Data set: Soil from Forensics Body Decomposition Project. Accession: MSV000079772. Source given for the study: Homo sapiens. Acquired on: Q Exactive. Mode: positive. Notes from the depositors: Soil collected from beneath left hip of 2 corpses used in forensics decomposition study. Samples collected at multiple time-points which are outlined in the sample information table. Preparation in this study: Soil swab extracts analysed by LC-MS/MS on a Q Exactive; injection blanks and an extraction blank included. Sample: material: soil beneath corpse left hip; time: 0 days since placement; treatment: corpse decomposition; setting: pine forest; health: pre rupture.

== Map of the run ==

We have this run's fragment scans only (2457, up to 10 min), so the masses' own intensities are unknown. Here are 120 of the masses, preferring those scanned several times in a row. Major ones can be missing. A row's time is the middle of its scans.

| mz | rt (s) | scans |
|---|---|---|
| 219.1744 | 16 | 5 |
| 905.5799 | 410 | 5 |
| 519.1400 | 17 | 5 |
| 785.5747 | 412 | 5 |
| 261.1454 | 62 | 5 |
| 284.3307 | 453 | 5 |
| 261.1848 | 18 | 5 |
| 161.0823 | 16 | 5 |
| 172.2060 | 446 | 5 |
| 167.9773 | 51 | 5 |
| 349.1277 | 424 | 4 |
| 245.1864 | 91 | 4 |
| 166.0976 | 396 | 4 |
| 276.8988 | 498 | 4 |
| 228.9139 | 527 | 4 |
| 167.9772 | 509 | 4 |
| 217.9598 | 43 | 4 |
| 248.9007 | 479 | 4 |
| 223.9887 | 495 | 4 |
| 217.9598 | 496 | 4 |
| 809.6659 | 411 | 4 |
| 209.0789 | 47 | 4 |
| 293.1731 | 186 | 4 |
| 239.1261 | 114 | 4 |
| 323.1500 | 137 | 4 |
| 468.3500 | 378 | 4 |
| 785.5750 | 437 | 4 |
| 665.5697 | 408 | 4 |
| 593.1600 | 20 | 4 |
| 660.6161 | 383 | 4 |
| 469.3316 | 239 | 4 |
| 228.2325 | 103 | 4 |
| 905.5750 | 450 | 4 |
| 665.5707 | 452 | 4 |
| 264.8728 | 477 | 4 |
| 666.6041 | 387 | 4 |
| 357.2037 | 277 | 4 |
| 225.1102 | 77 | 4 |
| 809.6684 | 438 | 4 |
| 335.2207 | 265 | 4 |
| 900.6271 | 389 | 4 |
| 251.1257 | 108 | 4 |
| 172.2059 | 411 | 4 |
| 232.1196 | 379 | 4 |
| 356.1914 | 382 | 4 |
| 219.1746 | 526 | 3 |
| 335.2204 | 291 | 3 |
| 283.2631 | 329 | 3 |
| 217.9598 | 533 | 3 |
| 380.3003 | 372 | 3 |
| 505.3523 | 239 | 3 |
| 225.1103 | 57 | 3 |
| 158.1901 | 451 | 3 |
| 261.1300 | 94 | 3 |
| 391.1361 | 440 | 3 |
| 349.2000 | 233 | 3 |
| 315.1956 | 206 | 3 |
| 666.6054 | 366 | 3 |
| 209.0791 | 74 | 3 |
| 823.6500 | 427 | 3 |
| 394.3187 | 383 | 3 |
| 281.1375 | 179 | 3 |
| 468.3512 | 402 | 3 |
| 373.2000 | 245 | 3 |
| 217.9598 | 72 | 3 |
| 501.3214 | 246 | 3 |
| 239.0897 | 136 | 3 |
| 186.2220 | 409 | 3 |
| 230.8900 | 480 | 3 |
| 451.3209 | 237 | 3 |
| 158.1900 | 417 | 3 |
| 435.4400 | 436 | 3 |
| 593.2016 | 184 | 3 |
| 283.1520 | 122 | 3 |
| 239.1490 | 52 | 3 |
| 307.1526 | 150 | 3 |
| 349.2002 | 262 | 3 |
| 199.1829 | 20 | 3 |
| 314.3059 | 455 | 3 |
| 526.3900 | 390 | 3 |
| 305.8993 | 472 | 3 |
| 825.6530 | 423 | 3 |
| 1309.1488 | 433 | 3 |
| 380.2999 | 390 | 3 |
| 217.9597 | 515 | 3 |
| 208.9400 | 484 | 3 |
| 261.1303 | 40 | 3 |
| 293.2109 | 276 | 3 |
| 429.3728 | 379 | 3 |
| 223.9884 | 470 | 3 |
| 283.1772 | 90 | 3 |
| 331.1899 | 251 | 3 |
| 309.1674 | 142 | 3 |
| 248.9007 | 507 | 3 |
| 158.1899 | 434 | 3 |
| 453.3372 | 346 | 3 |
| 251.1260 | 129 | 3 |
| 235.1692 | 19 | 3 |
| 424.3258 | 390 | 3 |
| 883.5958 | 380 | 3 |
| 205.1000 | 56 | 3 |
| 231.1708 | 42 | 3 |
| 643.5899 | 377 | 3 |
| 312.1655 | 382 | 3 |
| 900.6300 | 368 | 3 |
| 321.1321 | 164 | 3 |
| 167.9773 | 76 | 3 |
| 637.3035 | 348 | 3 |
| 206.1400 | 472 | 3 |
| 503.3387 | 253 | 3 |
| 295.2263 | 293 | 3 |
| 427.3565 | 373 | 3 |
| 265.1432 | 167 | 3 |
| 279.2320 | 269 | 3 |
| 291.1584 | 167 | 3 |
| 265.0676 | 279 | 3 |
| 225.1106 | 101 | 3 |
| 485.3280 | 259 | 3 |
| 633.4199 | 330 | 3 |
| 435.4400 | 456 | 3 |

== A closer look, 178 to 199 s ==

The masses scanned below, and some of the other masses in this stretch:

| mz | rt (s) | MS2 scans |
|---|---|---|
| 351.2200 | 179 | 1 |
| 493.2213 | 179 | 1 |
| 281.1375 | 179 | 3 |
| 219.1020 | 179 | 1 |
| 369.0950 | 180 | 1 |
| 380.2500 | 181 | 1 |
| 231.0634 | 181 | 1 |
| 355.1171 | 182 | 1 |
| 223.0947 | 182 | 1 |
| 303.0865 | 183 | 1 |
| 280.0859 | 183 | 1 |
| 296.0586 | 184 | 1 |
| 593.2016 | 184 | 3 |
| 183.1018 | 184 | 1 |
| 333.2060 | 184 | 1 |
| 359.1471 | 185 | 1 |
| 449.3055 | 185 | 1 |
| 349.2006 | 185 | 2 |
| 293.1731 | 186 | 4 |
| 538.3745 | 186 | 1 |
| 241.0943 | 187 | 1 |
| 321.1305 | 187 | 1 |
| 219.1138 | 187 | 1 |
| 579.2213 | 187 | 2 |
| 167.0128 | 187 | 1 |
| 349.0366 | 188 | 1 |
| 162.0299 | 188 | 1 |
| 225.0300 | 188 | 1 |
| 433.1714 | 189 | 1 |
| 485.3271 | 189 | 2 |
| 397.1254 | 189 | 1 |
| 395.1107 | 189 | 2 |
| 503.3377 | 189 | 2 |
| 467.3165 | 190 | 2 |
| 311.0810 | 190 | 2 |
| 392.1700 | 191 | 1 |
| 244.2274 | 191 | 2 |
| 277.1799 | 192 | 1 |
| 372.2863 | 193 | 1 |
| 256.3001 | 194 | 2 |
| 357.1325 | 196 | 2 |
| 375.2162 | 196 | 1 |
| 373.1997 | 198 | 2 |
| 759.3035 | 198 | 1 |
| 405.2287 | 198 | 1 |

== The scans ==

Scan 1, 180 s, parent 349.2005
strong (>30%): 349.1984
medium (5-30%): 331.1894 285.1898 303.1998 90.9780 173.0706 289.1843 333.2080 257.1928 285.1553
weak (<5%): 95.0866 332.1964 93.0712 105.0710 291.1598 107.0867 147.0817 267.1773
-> Likely formula C20H28O5 ([M+H]+, ion C20H29O5+).

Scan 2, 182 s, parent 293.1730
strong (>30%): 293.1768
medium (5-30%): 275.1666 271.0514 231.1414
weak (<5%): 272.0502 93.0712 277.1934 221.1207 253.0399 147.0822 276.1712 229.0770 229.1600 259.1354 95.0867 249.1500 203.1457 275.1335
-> Best ion formula, uncertain: C17H25O4+. A better scan would help confirm this.

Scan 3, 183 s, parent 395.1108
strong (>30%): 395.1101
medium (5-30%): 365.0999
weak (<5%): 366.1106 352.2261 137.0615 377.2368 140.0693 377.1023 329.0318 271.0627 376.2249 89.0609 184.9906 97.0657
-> Best ion formula, uncertain: C20H20NaO7+. (p = 0.74).
Fragment ions: 395.1101 C20H20NaO7+ (precursor) | 377.1023 C20H18NaO6+ | 365.0999 C19H18NaO6+

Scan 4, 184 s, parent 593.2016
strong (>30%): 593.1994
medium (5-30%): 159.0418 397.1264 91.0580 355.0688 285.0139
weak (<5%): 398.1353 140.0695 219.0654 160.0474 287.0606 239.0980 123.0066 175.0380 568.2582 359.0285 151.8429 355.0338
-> Likely formula C30H34O11 ([M+Na]+, ion C30H34NaO11+). Another ion of the same compound would help confirm this. (p = 0.70).
Fragment ions: 593.1994 C30H34NaO11+ (precursor) | 355.0688 C15H15O10+ | 287.0606 C8H15O11+ | 219.0654 C12H11O4+ | 159.0418 C8H8NaO2+

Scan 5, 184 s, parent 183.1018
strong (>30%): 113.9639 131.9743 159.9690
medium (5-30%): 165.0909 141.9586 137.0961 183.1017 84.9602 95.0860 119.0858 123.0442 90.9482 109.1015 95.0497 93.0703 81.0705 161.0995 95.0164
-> Likely formula C10H14O3 ([M+H]+, ion C10H15O3+). Some main peaks are unassigned, so the spectrum may be mixed.

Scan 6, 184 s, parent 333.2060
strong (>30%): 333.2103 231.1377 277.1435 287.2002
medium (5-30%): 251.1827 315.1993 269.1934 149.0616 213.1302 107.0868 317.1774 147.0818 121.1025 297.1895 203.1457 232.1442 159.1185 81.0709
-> Likely formula C20H28O4 ([M+H]+, ion C20H29O4+). (p = 0.84).
Fragment ions: 317.1774 C19H25O4+ | 287.2002 C19H27O2+ | 277.1435 C16H21O4+ | 232.1442 C15H20O2+• | 231.1377 C15H19O2+ | 107.0868 C8H11+ | 81.0709 C6H9+

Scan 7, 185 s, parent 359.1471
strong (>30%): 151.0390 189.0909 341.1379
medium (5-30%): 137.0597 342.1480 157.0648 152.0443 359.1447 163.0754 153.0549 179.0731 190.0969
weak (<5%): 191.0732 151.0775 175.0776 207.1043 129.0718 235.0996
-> Likely formula C20H22O6 ([M+H]+, ion C20H23O6+). (p = 0.95).
Fragment ions: 342.1480 C20H22O5+• | 341.1379 C20H21O5+ | 189.0909 C12H13O2+ | 163.0754 C10H11O2+ | 157.0648 C11H9O+ | 153.0549 C8H9O3+ | 151.0390 C8H7O3+ | 137.0597 C8H9O2+
Ranked candidates for C20H22O6 [M+H]+: COc1cc(C(=O)C2COC(c3ccc(O)c(OC)c3)C2C)ccc1O, p=0.04 | COc1cc(CC2COCC2C(=O)c2ccc(O)c(OC)c2)ccc1O, p=0.04 | pinoresinol, COc1cc(C2OCC3C(c4ccc(O)c(OC)c4)OCC23)ccc1O, p=0.03 | something else, p=0.89

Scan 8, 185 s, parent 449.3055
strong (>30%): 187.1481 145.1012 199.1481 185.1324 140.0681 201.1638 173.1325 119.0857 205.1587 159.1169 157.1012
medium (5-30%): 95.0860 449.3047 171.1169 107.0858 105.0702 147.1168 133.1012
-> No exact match. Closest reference: 3-oxocycloart-22,24-dien-26-oic acid, CC(=CC=CC(C)C1CCC2(C)C3CCC4C(C)(C)C(=O)CCC45CC35CCC12C)C(=O)O ([M+H-H2O]+ 435.3258), shifted by +13.9793 (+O -H2). Ion formula C30H41O3+. The link is tentative.
Fragment ions: 449.3047 C30H41O3+ (precursor) | 205.1587 C14H21O+ | 201.1638 C15H21+ | 199.1481 C15H19+ | 187.1481 C14H19+ | 185.1324 C14H17+ | 173.1325 C13H17+ | 171.1169 C13H15+ | 159.1169 C12H15+ | 157.1012 C12H13+ | 147.1168 C11H15+ | 145.1012 C11H13+ | 119.0857 C9H11+ | 107.0858 C8H11+ | 105.0702 C8H9+ | 95.0860 C7H11+

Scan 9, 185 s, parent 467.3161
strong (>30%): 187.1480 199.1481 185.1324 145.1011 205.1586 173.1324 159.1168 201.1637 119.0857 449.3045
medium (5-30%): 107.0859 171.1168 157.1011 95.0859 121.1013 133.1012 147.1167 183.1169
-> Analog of Machaerogenin (CC1(CO)CC2C3=CCC4C5(C)CCC(O)C(C)(C)C5CCC4(C)C3(C)CCC23CC1OC3=O); mass difference -4.0313, -H4. Ion C30H43O4+, neutral C30H42O4. The link is tentative.
Fragment ions: 205.1586 C14H21O+ | 201.1637 C15H21+ | 199.1481 C15H19+ | 187.1480 C14H19+ | 185.1324 C14H17+ | 183.1169 C14H15+ | 173.1324 C13H17+ | 171.1168 C13H15+ | 159.1168 C12H15+ | 157.1011 C12H13+ | 147.1167 C11H15+ | 145.1011 C11H13+ | 119.0857 C9H11+ | 107.0859 C8H11+ | 95.0859 C7H11+

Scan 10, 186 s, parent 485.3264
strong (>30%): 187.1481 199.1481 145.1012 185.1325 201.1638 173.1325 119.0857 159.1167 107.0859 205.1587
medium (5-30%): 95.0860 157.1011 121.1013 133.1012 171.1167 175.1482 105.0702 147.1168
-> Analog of Machaerogenin (CC1(CO)CC2C3=CCC4C5(C)CCC(O)C(C)(C)C5CCC4(C)C3(C)CCC23CC1OC3=O); mass difference +13.9793, +O -H2. Ion C30H45O5+, neutral C30H44O5. Reads as CH2 oxidized to a carbonyl. Treat the relationship as a lead only.
Fragment ions: 205.1587 C14H21O+ | 201.1638 C15H21+ | 199.1481 C15H19+ | 187.1481 C14H19+ | 185.1325 C14H17+ | 175.1482 C13H19+ | 173.1325 C13H17+ | 171.1167 C13H15+ | 159.1167 C12H15+ | 157.1011 C12H13+ | 147.1168 C11H15+ | 145.1012 C11H13+ | 119.0857 C9H11+ | 107.0859 C8H11+ | 105.0702 C8H9+ | 95.0860 C7H11+

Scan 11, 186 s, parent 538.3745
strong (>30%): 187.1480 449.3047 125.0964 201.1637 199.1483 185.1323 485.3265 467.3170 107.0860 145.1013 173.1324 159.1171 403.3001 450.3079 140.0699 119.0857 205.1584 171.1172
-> Best ion formula, uncertain: C30H52NO7+. (p = 0.57).
Fragment ions: 485.3265 C30H45O5+ | 467.3170 C30H43O4+ | 449.3047 C30H41O3+ | 403.3001 C29H39O+ | 205.1584 C14H21O+ | 201.1637 C15H21+ | 199.1483 C15H19+ | 187.1480 C14H19+ | 185.1323 C14H17+ | 173.1324 C13H17+ | 171.1172 C13H15+ | 159.1171 C12H15+ | 145.1013 C11H13+ | 140.0699 C7H10NO2+ | 125.0964 C8H13O+ | 119.0857 C9H11+ | 107.0860 C8H11+

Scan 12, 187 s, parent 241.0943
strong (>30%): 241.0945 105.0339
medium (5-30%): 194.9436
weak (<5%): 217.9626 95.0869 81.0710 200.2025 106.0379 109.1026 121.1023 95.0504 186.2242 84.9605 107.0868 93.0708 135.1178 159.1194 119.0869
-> Best ion formula, uncertain: C12H14N2NaO2+. (p = 0.51).
Fragment ions: 241.0945 C12H14N2NaO2+ (precursor) | 105.0339 C7H5O+ | 81.0710 C6H9+

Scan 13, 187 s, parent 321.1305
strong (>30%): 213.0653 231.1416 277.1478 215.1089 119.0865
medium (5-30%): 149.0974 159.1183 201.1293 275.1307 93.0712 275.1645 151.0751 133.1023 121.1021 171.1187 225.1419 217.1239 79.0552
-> By mass alone: 149.0974 C10H13O+, 119.0865 C9H11+, 93.0712 C7H9+, 79.0552 C6H7+.

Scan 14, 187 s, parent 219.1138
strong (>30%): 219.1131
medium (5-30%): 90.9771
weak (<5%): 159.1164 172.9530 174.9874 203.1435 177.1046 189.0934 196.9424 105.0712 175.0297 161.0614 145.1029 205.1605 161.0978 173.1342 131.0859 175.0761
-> By mass alone: 131.0859 C10H11+.

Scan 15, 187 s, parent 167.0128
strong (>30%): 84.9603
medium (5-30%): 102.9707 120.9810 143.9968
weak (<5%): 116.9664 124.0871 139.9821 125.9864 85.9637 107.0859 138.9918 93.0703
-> Reads as inorganic or metal-containing ion. (p = 0.80)

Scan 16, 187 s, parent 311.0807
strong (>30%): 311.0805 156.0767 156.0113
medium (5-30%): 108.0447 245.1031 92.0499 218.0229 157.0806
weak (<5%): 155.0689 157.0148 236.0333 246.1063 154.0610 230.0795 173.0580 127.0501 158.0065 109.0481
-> [M+H]+ of Sulfadimethoxine (C12H14N4O4S); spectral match. COc1cc(NS(=O)(=O)c2ccc(N)cc2)nc(OC)n1 The spectrum does not separate it from Sulfadoxine (COc1ncnc(NS(=O)(=O)c2ccc(N)cc2)c1OC). Compound class: Benzenoids / Benzene and substituted derivatives.
Fragment ions: 311.0805 C12H15N4O4S+ (precursor) | 245.1031 C12H13N4O2+ | 218.0229 C6H8N3O4S+ | 156.0767 C6H10N3O2+ | 156.0113 C6H6NO2S+ | 154.0610 C6H8N3O2+ | 127.0501 C5H7N2O2+ | 108.0447 C6H6NO+ | 92.0499 C6H6N+

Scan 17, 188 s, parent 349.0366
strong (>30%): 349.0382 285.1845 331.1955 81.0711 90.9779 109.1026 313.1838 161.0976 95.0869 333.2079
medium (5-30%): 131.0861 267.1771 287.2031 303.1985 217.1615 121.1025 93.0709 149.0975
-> Appears at about the same time as scan 16, and together they fit one molecule, C12H14N4O4S, as [M+H]+ there and [M+K]+ here. That would make the ion C12H14KN4O4S+.

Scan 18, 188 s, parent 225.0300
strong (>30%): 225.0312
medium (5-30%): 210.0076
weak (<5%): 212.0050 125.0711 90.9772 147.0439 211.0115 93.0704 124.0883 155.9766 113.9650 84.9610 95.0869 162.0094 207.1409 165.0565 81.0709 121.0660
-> By mass alone: 93.0704 C7H9+.

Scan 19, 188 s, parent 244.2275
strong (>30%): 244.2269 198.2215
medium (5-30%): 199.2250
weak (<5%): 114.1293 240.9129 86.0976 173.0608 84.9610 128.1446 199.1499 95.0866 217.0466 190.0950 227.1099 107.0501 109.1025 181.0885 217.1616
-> Likely formula C14H29NO2 ([M+H]+, ion C14H30NO2+). (p = 0.78). Class: Carboxylic acids and derivatives. A better scan would help confirm this.
Fragment ions: 244.2269 C14H30NO2+ (precursor) | 198.2215 C13H28N+
Ranked candidates for C14H29NO2 [M+H]+: CCCCCCCCNC(C(=O)O)C(C)CC, p=0.18 | 2-Amino-tetradecanoic acid, CCCCCCCCCCCCC(N)C(=O)O, p=0.03 | something else, p=0.79

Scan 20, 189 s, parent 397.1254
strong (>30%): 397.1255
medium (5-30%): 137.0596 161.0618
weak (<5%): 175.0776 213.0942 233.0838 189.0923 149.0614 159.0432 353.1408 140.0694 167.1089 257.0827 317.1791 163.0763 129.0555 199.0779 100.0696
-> Composition C20H22NaO7+; not identified further. Another ion of the same compound would help confirm this.

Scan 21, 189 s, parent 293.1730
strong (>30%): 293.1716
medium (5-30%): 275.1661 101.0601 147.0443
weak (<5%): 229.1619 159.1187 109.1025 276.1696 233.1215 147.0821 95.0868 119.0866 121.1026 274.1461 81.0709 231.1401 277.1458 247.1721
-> Ranked ion formulas (unconfirmed): C17H25O4+, score 0.74. If right, neutral C17H24O4, [M+H]+. If C17H25O4+: assigned product ions: 275.1661 C17H23O3+, 147.0443 C9H7O2+, 119.0866 C9H11+, 101.0601 C5H9O2+, 81.0709 C6H9+.

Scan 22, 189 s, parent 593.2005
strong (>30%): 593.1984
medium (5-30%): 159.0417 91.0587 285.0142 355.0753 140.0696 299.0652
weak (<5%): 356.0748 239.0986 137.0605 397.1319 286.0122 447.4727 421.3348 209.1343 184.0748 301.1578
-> Best ion formula, uncertain: C30H34NaO11+. Another ion of the same compound would help confirm this.

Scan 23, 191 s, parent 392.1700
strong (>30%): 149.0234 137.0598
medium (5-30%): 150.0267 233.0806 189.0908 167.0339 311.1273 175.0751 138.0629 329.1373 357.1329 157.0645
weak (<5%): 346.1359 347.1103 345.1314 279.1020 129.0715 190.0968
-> Likely Nortrachelogenin, COc1cc(CC2COC(=O)C2(O)Cc2ccc(O)c(OC)c2)ccc1O or a close isomer (C20H22O7, [M+NH4]+). (p = 0.90). Class: Furanoid lignans.
Fragment ions: 357.1329 C20H21O6+ | 329.1373 C19H21O5+ | 311.1273 C19H19O4+ | 233.0806 C13H13O4+ | 189.0908 C12H13O2+ | 175.0751 C11H11O2+ | 167.0339 C8H7O4+ | 157.0645 C11H9O+ | 149.0234 C8H5O3+ | 137.0598 C8H9O2+
Ranked candidates for C20H22O7 [M+NH4]+: Nortrachelogenin, COc1cc(CC2COC(=O)C2(O)Cc2ccc(O)c(OC)c2)ccc1O, p=0.12 | Hydroxymatairesinol, COc1cc(CC2C(=O)OCC2C(O)c2ccc(O)c(OC)c2)ccc1O, p=0.05 | COc1ccc(CC2COC(=O)C2(O)Cc2ccc(O)c(OC)c2)cc1O (in silico), p=0.04 | something else, p=0.79

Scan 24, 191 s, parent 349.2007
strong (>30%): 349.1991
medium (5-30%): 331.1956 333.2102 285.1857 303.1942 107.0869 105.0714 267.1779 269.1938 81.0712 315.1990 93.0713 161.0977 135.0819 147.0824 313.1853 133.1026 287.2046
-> Composition C20H29O5+; not identified further. A better scan would help confirm this.

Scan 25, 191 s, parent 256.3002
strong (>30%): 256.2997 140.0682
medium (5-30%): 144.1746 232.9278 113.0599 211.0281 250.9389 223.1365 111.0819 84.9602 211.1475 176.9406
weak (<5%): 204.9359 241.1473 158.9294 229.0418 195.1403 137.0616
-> Best ion formula, uncertain: C17H38N+. The call may need more than this one scan.

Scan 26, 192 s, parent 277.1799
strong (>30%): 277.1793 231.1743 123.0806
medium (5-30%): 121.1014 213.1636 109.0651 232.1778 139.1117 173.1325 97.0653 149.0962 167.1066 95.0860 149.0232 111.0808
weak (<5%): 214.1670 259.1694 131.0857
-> Composition C17H25O3+; not identified further. (p = 1.00).
Fragment ions: 277.1793 C17H25O3+ (precursor) | 259.1694 C17H23O2+ | 231.1743 C16H23O+ | 213.1636 C16H21+ | 173.1325 C13H17+ | 167.1066 C10H15O2+ | 149.0962 C10H13O+ | 149.0232 C8H5O3+ | 139.1117 C9H15O+ | 131.0857 C10H11+ | 123.0806 C8H11O+ | 111.0808 C7H11O+ | 109.0651 C7H9O+ | 97.0653 C6H9O+ | 95.0860 C7H11+

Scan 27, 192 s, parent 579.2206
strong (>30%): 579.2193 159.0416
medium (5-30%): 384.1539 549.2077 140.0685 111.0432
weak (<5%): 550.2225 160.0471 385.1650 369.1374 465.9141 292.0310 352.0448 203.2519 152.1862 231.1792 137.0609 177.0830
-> Likely formula C30H36O10 ([M+Na]+, ion C30H36NaO10+). Another ion of the same compound would help confirm this. (p = 0.81).
Fragment ions: 579.2193 C30H36NaO10+ (precursor) | 549.2077 C29H34NaO9+ | 384.1539 C20H25NaO6+• | 159.0416 C8H8NaO2+ | 111.0432 C6H7O2+

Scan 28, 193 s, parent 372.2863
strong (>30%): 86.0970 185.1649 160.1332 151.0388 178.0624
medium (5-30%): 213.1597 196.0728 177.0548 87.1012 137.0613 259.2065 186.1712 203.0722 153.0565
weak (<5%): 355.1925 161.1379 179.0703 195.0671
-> Likely formula C19H37N3O4 ([M+H]+, ion C19H38N3O4+). (p = 0.91). Class: Polypeptides.
Fragment ions: 259.2065 C18H27O+ | 213.1597 C11H21N2O2+ | 185.1649 C10H21N2O+ | 177.0548 C10H9O3+ | 160.1332 C8H18NO2+ | 151.0388 C8H7O3+ | 86.0970 C5H12N+

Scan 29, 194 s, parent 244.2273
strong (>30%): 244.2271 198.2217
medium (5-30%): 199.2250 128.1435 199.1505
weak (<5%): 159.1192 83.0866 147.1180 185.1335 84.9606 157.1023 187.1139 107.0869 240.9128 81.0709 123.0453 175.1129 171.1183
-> Likely formula C14H29NO2 ([M+H]+, ion C14H30NO2+). (p = 0.80). Class: Carboxylic acids and derivatives.
Fragment ions: 244.2271 C14H30NO2+ (precursor) | 198.2217 C13H28N+ | 128.1435 C8H18N+ | 83.0866 C6H11+
Ranked candidates for C14H29NO2 [M+H]+: CCCCCCCCNC(C(=O)O)C(C)CC, p=0.24 | 2-Amino-tetradecanoic acid, CCCCCCCCCCCCC(N)C(=O)O, p=0.05 | CCCCCCNC(CCCCCC)C(=O)O (in silico), p=0.03 | CCCCCCCNC(CCCCC)C(=O)O (in silico), p=0.03 | something else, p=0.65

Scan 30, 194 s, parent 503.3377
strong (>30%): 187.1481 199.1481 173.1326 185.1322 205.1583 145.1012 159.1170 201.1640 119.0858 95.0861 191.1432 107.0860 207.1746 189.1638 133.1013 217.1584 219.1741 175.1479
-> Likely formula C30H46O6 ([M+H]+, ion C30H47O6+). (p = 0.93).
Fragment ions: 219.1741 C15H23O+ | 217.1584 C15H21O+ | 207.1746 C14H23O+ | 205.1583 C14H21O+ | 201.1640 C15H21+ | 199.1481 C15H19+ | 191.1432 C13H19O+ | 189.1638 C14H21+ | 187.1481 C14H19+ | 185.1322 C14H17+ | 175.1479 C13H19+ | 173.1326 C13H17+ | 159.1170 C12H15+ | 145.1012 C11H13+ | 119.0858 C9H11+ | 107.0860 C8H11+ | 95.0861 C7H11+

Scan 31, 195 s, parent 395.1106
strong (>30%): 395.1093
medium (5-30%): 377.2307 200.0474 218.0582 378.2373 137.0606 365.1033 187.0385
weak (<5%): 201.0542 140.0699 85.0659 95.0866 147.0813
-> Best ion formula, uncertain: C20H20NaO7+.

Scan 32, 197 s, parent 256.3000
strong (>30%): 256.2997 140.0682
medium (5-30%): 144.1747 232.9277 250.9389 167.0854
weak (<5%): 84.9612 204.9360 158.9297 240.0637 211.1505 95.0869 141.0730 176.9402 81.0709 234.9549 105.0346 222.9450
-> Best ion formula, uncertain: C17H38N+. The call may need more than this one scan.

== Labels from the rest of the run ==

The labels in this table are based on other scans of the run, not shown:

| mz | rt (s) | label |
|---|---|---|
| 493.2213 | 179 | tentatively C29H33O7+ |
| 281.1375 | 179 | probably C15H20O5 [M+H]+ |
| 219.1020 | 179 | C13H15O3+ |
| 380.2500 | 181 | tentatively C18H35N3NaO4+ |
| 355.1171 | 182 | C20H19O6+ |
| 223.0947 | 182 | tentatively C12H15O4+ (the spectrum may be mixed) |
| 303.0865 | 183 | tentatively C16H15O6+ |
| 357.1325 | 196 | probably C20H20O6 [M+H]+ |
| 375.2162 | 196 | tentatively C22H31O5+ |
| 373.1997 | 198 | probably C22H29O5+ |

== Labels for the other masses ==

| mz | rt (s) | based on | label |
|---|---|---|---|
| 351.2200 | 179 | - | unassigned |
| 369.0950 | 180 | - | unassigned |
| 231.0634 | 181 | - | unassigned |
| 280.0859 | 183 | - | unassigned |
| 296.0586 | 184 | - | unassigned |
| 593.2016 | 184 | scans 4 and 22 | probably C30H34O11 [M+Na]+ |
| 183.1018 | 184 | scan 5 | probably C10H14O3 [M+H]+ (the spectrum may be mixed) |
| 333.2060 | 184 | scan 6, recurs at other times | probably C20H28O4 [M+H]+ (perhaps background, or a peak's tail) |
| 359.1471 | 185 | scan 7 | probably C20H22O6 [M+H]+ |
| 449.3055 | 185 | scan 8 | C30H41O3+ |
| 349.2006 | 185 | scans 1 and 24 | probably C20H28O5 [M+H]+ |
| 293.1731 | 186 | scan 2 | tentatively C17H25O4+ |
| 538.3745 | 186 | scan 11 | tentatively C30H52NO7+ |
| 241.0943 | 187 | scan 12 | tentatively C12H14N2NaO2+ |
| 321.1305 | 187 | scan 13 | unassigned |
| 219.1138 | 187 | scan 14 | unassigned |
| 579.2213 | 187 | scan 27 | probably C30H36O10 [M+Na]+ |
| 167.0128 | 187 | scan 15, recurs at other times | probably an inorganic or metal-containing ion (perhaps background, or a peak's tail) |
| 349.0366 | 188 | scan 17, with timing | probably [M+K]+ of the molecule that gives 311.0810 (putatively Sulfadimethoxine or an isomer), often an added standard |
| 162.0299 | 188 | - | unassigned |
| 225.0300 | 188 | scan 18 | unassigned |
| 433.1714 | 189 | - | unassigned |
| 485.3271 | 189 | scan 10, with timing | probably [M+H-H2O]+ of the molecule that gives 503.3377 (C30H46O6) |
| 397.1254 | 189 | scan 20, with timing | probably [M+Na]+ of the molecule that gives 392.1700 (likely Nortrachelogenin or an isomer) |
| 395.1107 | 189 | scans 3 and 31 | tentatively C20H20NaO7+ |
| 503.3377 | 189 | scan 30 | probably C30H46O6 [M+H]+ |
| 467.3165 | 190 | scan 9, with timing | probably [M+H-2H2O]+ of the molecule that gives 503.3377 (C30H46O6) |
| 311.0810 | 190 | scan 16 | putatively Sulfadimethoxine or an isomer, C12H14N4O4S [M+H]+, often an added standard |
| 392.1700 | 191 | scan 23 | likely Nortrachelogenin or an isomer, C20H22O7 [M+NH4]+ |
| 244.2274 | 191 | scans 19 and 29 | probably C14H29NO2 [M+H]+ |
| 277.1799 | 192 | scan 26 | C17H25O3+ |
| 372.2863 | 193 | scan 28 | probably C19H37N3O4 [M+H]+ |
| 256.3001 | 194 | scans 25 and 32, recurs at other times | tentatively C17H38N+ (perhaps background, or a peak's tail) |
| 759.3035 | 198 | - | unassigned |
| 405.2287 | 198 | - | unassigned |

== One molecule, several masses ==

- At 189 s, 3 masses probably come from one molecule, C30H46O6: 503.3377 [M+H]+, 485.3271 [M+H-H2O]+ and 467.3165 [M+H-2H2O]+.
- At 190 s, 2 masses probably come from one molecule, putatively Sulfadimethoxine or an isomer (C12H14N4O4S), often an added standard: 311.0810 [M+H]+ and 349.0366 [M+K]+.
- At 191 s, 2 masses probably come from one molecule, likely Nortrachelogenin or an isomer (C20H22O7): 392.1700 [M+NH4]+ and 397.1254 [M+Na]+.